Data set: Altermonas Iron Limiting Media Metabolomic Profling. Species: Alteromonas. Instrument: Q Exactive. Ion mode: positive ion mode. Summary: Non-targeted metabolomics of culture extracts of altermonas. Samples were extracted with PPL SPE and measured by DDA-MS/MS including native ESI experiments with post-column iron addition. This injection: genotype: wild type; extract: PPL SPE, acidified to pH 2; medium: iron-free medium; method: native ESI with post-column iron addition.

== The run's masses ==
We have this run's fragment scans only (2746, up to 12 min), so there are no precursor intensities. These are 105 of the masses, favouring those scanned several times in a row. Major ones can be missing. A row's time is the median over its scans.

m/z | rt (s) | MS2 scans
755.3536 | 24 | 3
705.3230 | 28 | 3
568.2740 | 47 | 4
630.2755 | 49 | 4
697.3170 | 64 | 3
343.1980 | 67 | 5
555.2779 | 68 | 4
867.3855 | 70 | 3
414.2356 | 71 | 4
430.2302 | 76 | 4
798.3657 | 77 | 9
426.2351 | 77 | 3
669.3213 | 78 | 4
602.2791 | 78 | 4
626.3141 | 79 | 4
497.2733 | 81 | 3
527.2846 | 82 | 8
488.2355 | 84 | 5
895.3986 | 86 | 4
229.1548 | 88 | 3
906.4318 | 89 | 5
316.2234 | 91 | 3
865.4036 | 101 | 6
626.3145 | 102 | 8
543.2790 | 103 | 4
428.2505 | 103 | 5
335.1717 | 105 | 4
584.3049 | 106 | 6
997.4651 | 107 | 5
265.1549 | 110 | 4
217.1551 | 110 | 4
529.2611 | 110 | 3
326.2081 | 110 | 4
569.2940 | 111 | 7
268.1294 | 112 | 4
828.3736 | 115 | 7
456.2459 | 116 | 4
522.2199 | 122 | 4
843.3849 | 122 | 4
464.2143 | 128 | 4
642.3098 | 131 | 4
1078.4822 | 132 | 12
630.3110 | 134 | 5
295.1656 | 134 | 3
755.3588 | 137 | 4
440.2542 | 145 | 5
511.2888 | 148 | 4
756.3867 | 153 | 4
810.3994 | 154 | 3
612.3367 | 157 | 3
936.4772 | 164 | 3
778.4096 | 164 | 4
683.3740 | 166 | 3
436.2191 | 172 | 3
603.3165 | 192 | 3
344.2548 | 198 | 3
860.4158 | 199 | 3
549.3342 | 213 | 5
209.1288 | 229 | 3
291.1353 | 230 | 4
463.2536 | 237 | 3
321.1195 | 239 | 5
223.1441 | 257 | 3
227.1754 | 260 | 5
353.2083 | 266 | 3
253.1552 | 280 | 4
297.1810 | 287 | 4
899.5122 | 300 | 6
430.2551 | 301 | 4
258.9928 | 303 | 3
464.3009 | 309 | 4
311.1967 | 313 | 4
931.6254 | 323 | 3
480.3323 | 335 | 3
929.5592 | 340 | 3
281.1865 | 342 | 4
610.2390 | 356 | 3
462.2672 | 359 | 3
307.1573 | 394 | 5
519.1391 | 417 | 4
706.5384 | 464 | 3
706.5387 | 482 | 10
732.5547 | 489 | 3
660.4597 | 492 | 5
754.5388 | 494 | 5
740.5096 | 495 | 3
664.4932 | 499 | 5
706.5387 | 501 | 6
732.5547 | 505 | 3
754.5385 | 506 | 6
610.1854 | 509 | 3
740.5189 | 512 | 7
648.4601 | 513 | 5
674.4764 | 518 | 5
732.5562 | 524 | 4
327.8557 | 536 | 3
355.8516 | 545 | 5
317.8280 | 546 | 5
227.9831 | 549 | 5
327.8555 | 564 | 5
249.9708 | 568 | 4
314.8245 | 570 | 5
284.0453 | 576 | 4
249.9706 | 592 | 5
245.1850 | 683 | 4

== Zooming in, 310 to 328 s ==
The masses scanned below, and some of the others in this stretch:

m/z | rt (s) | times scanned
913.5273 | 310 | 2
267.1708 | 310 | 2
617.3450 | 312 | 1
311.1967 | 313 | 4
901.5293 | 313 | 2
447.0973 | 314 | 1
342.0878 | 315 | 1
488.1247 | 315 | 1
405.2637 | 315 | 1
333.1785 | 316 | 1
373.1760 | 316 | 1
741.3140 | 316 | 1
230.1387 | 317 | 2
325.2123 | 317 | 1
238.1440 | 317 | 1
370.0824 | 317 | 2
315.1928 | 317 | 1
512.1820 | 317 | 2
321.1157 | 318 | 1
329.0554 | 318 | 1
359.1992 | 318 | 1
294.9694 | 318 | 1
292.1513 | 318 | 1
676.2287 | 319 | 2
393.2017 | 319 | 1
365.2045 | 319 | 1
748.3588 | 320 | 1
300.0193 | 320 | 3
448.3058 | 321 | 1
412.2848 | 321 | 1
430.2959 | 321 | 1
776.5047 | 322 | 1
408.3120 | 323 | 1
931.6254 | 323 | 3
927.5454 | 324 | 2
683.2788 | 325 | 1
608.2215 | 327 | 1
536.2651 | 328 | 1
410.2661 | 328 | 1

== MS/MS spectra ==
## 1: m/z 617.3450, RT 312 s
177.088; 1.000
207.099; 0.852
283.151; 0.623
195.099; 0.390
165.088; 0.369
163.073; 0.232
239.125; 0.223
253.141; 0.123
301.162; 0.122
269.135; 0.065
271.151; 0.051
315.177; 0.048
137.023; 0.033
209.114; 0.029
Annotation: Ion formula probably C23H45N12O8+. Confidence 0.60.
Annotated peaks:
  163.073 C6H7N6+
  165.088 C6H9N6+
  177.088 C7H9N6+
  195.099 C7H11N6O+
  207.099 C8H11N6O+
Candidates for C23H44N12O8 [M+H]+, with the chance of each:
  0.21 COCN(COC)c1nc(NCNc2nc(N(COC)COC)nc(N(COC)COC)n2)nc(N(COC)COC)n1
  0.79 not listed

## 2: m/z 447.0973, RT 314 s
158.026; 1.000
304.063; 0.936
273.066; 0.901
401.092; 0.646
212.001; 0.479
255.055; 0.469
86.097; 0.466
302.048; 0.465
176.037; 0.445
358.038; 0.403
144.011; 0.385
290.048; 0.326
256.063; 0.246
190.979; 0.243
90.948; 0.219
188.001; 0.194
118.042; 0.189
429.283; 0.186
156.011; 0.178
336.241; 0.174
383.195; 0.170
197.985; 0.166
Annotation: Losses from the precursor: CH2O2 to 401.092. Small ions: 86.097 C5H12N+. Tentative formulas, best first: C19H19N4O7S+ 0.30.

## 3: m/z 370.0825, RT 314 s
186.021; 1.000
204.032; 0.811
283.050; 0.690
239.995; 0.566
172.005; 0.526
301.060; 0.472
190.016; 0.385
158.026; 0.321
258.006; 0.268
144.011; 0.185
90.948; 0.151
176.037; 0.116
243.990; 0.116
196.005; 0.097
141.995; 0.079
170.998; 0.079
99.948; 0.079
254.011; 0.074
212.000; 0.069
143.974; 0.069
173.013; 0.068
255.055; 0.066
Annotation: Probably not a sample metabolite as such: iron adduct ion, FeC14H22N2O6+. Confidence 0.88.

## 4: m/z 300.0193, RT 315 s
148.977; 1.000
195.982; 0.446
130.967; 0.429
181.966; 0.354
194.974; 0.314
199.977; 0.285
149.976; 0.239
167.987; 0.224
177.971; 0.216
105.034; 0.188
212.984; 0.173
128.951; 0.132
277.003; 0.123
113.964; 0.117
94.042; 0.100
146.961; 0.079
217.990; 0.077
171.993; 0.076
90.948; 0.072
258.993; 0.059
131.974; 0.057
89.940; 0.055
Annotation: Likely inorganic or metal-containing ion. Confidence 0.80.

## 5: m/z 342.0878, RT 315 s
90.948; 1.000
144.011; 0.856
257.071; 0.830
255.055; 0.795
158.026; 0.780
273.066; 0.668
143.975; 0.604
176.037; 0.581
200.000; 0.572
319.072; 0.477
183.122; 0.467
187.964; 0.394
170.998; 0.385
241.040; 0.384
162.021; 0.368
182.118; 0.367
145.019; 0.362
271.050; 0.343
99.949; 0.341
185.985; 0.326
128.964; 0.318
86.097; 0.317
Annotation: Probably not a sample metabolite as such: iron adduct ion, FeC13H22N2O5+. Confidence 0.80.

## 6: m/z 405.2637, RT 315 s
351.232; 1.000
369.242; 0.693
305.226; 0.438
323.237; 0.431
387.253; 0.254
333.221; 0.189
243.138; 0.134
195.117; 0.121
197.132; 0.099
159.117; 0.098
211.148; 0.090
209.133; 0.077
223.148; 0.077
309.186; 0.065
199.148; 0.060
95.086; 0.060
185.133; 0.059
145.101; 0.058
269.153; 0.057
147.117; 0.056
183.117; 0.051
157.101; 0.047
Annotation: [M+H]+, C24H36O5, CC12C(=O)CC3C(C(=O)CC4CC(O)CCC43C)C1CCC2C(C)CCC(=O)O, 3a-7,12-diketo-cholanic-acid [level 2]. Compound class: Steroids and steroid derivatives.
Annotated peaks:
  95.086 C7H11+
  145.101 C11H13+
  147.117 C11H15+
  157.101 C12H13+
  159.117 C12H15+
  183.117 C14H15+
  185.133 C14H17+
  195.117 C15H15+
  197.132 C15H17+
  199.148 C15H19+
  209.133 C16H17+
  211.148 C16H19+
  243.138 C16H19O2+
  305.226 C23H29+
  309.186 C21H25O2+
  323.237 C23H31O+
  333.221 C24H29O+
  351.232 C24H31O2+
  369.242 C24H33O3+
  387.253 C24H35O4+

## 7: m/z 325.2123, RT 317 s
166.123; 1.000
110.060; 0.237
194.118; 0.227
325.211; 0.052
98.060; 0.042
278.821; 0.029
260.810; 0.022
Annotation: The ion is C17H29N2O4+. Confidence 0.99. Likely class: Carboxylic acids and derivatives.
Annotated peaks:
  98.060 C5H8NO+
  110.060 C6H8NO+
  166.123 C10H16NO+
  194.118 C11H16NO2+
  325.211 C17H29N2O4+ (precursor)

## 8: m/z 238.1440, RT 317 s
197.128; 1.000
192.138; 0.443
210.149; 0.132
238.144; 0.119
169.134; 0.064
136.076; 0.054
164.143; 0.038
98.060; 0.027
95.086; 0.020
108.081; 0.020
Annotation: Losses from the precursor: CO to 210.149, CH2O2 to 192.138.

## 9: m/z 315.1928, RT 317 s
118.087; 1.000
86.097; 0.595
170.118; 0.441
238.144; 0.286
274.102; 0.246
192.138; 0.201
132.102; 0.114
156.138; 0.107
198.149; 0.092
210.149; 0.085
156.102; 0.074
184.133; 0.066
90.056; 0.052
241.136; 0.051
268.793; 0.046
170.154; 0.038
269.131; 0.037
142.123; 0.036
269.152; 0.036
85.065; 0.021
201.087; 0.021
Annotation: Ion C15H27N2O5+, likely [M+H]+ of C15H26N2O5; structure open. Confidence 0.88. Likely class: Carboxylic acids and derivatives. This scan alone may not settle the call.
Annotated peaks:
  86.097 C5H12N+
  90.056 C3H8NO2+
  118.087 C5H12NO2+
  132.102 C6H14NO2+
  156.102 C8H14NO2+
  156.138 C9H18NO+
  170.118 C9H16NO2+
  184.133 C10H18NO2+
  192.138 C12H18NO+
  198.149 C11H20NO2+
  210.149 C12H20NO2+
  238.144 C13H20NO3+

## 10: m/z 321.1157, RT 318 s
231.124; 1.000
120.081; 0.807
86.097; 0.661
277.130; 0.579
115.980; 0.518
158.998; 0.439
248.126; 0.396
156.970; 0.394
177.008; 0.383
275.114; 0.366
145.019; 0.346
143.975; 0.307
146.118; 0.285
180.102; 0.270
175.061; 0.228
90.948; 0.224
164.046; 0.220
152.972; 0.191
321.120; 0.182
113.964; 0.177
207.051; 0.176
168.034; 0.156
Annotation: Probably not a sample metabolite as such: iron adduct ion, FeC16H25O3+. Confidence 0.69.

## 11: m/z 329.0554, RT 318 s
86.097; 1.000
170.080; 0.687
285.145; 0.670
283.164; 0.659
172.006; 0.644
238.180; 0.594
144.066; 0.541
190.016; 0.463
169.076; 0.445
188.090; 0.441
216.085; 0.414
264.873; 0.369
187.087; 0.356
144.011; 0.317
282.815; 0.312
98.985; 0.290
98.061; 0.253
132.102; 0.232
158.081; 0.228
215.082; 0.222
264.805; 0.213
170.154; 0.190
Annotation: Small ions: 158.081 C7H12NO3+, 144.066 C6H10NO3+, 98.061 C5H8NO+, 86.097 C5H12N+.

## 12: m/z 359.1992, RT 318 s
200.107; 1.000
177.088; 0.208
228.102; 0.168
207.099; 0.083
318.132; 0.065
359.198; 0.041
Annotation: Ion formula probably C20H27N2O4+. Confidence 0.69.
Annotated peaks:
  200.107 C13H14NO+
  228.102 C14H14NO2+
  359.198 C20H27N2O4+ (precursor)

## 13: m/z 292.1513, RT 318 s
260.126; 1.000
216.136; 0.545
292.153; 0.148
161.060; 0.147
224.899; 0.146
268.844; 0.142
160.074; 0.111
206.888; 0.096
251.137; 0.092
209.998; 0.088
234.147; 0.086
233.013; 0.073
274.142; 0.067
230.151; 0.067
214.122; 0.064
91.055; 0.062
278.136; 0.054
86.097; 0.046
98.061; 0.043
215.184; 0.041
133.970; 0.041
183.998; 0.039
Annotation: Ion C14H23NNaO4+, likely [M+Na]+ of C14H23NO4; structure open. Confidence 0.83.
Annotated peaks:
  86.097 C5H12N+
  91.055 C7H7+
  98.061 C5H8NO+
  160.074 C8H11NNaO+
  214.122 C14H16NO+
  216.136 C12H19NNaO+
  230.151 C13H21NNaO+
  234.147 C12H21NNaO2+
  260.126 C13H19NNaO3+
  274.142 C14H21NNaO3+
  278.136 C13H21NNaO4+
  292.153 C14H23NNaO4+ (precursor)

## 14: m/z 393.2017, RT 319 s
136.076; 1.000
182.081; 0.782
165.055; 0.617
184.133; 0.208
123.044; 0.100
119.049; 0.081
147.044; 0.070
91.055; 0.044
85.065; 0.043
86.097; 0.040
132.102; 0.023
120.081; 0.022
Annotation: Ion C20H29N2O6+, likely [M+H]+ of C20H28N2O6; structure open. Confidence 0.89. Likely class: Carboxylic acids and derivatives.
Annotated peaks:
  85.065 C5H9O+
  86.097 C5H12N+
  91.055 C7H7+
  119.049 C8H7O+
  123.044 C7H7O2+
  136.076 C8H10NO+
  147.044 C9H7O2+
  165.055 C9H9O3+
  182.081 C9H12NO3+
  184.133 C10H18NO2+

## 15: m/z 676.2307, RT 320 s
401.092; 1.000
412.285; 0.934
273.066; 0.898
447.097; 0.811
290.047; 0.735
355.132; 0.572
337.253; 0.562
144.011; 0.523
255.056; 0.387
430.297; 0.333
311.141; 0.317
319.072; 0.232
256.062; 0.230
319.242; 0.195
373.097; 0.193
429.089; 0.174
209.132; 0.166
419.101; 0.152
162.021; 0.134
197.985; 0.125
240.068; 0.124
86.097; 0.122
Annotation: Small ions: 86.097 C5H12N+.

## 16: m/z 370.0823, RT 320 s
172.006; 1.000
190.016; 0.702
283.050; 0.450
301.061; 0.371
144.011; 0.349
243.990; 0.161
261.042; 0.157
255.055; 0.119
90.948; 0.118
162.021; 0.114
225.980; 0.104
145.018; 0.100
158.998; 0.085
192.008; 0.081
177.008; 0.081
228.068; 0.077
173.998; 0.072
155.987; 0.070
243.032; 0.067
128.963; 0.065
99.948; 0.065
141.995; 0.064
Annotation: Probably not a sample metabolite as such: iron adduct ion, FeC14H22N2O6+. Confidence 0.86.

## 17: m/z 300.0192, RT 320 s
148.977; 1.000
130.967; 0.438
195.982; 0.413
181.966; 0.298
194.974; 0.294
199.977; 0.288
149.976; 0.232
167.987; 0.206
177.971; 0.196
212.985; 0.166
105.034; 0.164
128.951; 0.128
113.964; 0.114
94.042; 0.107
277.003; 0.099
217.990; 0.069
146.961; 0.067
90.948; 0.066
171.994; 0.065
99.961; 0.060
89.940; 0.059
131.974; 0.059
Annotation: Likely inorganic or metal-containing ion. Confidence 0.80.

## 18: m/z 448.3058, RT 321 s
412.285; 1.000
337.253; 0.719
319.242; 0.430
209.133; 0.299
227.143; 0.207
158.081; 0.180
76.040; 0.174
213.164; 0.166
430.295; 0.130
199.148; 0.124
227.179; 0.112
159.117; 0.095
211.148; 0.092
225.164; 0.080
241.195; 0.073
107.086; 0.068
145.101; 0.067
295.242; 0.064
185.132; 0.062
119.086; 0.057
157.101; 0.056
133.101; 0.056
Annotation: The ion is C26H42NO5+. Confidence 1.00. Likely class: Steroids and steroid derivatives.
Annotated peaks:
  76.040 C2H6NO2+
  107.086 C8H11+
  119.086 C9H11+
  133.101 C10H13+
  145.101 C11H13+
  157.101 C12H13+
  158.081 C7H12NO3+
  159.117 C12H15+
  185.132 C14H17+
  199.148 C15H19+
  209.133 C16H17+
  211.148 C16H19+
  213.164 C16H21+
  225.164 C17H21+
  227.143 C16H19O+
  227.179 C17H23+
  241.195 C18H25+
  295.242 C22H31+
  319.242 C24H31+
  337.253 C24H33O+
  412.285 C26H38NO3+
  430.295 C26H40NO4+

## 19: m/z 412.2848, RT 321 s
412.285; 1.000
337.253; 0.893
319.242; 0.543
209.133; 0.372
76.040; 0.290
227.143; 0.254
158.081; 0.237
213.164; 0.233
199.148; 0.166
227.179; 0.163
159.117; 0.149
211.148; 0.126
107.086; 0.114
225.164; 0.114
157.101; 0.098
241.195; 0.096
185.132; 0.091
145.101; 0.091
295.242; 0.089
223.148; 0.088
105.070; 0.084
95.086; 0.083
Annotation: The ion is C26H38NO3+. Confidence 0.99. Likely class: Steroids and steroid derivatives. May be an in-source fragment.
Annotated peaks:
  76.040 C2H6NO2+
  95.086 C7H11+
  105.070 C8H9+
  107.086 C8H11+
  145.101 C11H13+
  157.101 C12H13+
  158.081 C7H12NO3+
  159.117 C12H15+
  185.132 C14H17+
  199.148 C15H19+
  209.133 C16H17+
  211.148 C16H19+
  213.164 C16H21+
  223.148 C17H19+
  225.164 C17H21+
  227.143 C16H19O+
  227.179 C17H23+
  241.195 C18H25+
  295.242 C22H31+
  319.242 C24H31+
  337.253 C24H33O+
  412.285 C26H38NO3+ (precursor)

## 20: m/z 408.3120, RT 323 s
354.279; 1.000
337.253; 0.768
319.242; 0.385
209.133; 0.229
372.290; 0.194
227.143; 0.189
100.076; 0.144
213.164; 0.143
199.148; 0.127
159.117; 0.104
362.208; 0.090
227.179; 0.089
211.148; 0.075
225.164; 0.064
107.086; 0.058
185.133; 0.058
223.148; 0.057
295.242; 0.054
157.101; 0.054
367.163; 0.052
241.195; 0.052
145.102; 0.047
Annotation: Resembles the [M+H]+ spectrum of glycocholic acid (CC(CCC(=O)NCC(=O)O)C1CCC2C3C(O)CC4CC(O)CCC4(C)C3CC(O)C12C, m/z 466.3163); the precursor differs by -C2H2O2. Ion C24H42NO4+, neutral C24H41NO4. The scaffold is a hypothesis.
Annotated peaks:
  100.076 C5H10NO+
  107.086 C8H11+
  145.102 C11H13+
  157.101 C12H13+
  159.117 C12H15+
  185.133 C14H17+
  199.148 C15H19+
  209.133 C16H17+
  211.148 C16H19+
  213.164 C16H21+
  223.148 C17H19+
  295.242 C22H31+
  319.242 C24H31+
  337.253 C24H33O+
  354.279 C24H36NO+
  372.290 C24H38NO2+

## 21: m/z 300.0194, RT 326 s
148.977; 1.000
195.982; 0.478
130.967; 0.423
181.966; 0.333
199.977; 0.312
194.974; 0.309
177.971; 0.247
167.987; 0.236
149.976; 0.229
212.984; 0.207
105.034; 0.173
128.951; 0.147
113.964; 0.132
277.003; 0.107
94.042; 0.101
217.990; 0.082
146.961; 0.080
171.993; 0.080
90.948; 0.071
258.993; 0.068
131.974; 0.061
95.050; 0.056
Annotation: Likely inorganic or metal-containing ion. Confidence 0.80.

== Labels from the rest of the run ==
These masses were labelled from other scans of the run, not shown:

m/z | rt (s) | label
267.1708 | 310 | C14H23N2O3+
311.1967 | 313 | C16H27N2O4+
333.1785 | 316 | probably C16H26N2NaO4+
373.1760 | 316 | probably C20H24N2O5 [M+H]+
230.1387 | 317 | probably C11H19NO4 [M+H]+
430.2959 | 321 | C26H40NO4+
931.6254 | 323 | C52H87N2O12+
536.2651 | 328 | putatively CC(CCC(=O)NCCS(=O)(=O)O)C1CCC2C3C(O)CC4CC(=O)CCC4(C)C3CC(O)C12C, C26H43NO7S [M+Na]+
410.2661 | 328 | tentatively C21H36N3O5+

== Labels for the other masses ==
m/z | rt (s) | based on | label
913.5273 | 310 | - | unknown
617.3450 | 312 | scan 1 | tentatively C23H45N12O8+
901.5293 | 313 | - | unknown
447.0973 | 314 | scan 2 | unknown
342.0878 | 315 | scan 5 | probably an iron adduct ion
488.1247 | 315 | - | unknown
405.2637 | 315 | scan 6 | putatively 3a-7,12-diketo-cholanic-acid, C24H36O5 [M+H]+
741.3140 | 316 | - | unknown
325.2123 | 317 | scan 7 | C17H29N2O4+
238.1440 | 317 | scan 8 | unknown
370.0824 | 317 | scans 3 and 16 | probably an iron adduct ion
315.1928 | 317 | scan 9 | probably C15H26N2O5 [M+H]+
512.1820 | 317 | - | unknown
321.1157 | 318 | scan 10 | probably an iron adduct ion
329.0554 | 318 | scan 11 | unknown
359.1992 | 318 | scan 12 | tentatively C20H27N2O4+
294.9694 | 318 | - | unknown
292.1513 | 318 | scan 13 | probably C14H23NO4 [M+Na]+
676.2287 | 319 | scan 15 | unknown
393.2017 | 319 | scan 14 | probably C20H28N2O6 [M+H]+
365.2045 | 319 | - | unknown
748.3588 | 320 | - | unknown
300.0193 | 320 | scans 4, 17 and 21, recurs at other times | probably an inorganic or metal-containing ion (perhaps background, or a peak's tail)
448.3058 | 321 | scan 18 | C26H42NO5+
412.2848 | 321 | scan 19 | C26H38NO3+
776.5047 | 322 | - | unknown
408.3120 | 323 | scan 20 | probably C24H41NO4 [M+H]+
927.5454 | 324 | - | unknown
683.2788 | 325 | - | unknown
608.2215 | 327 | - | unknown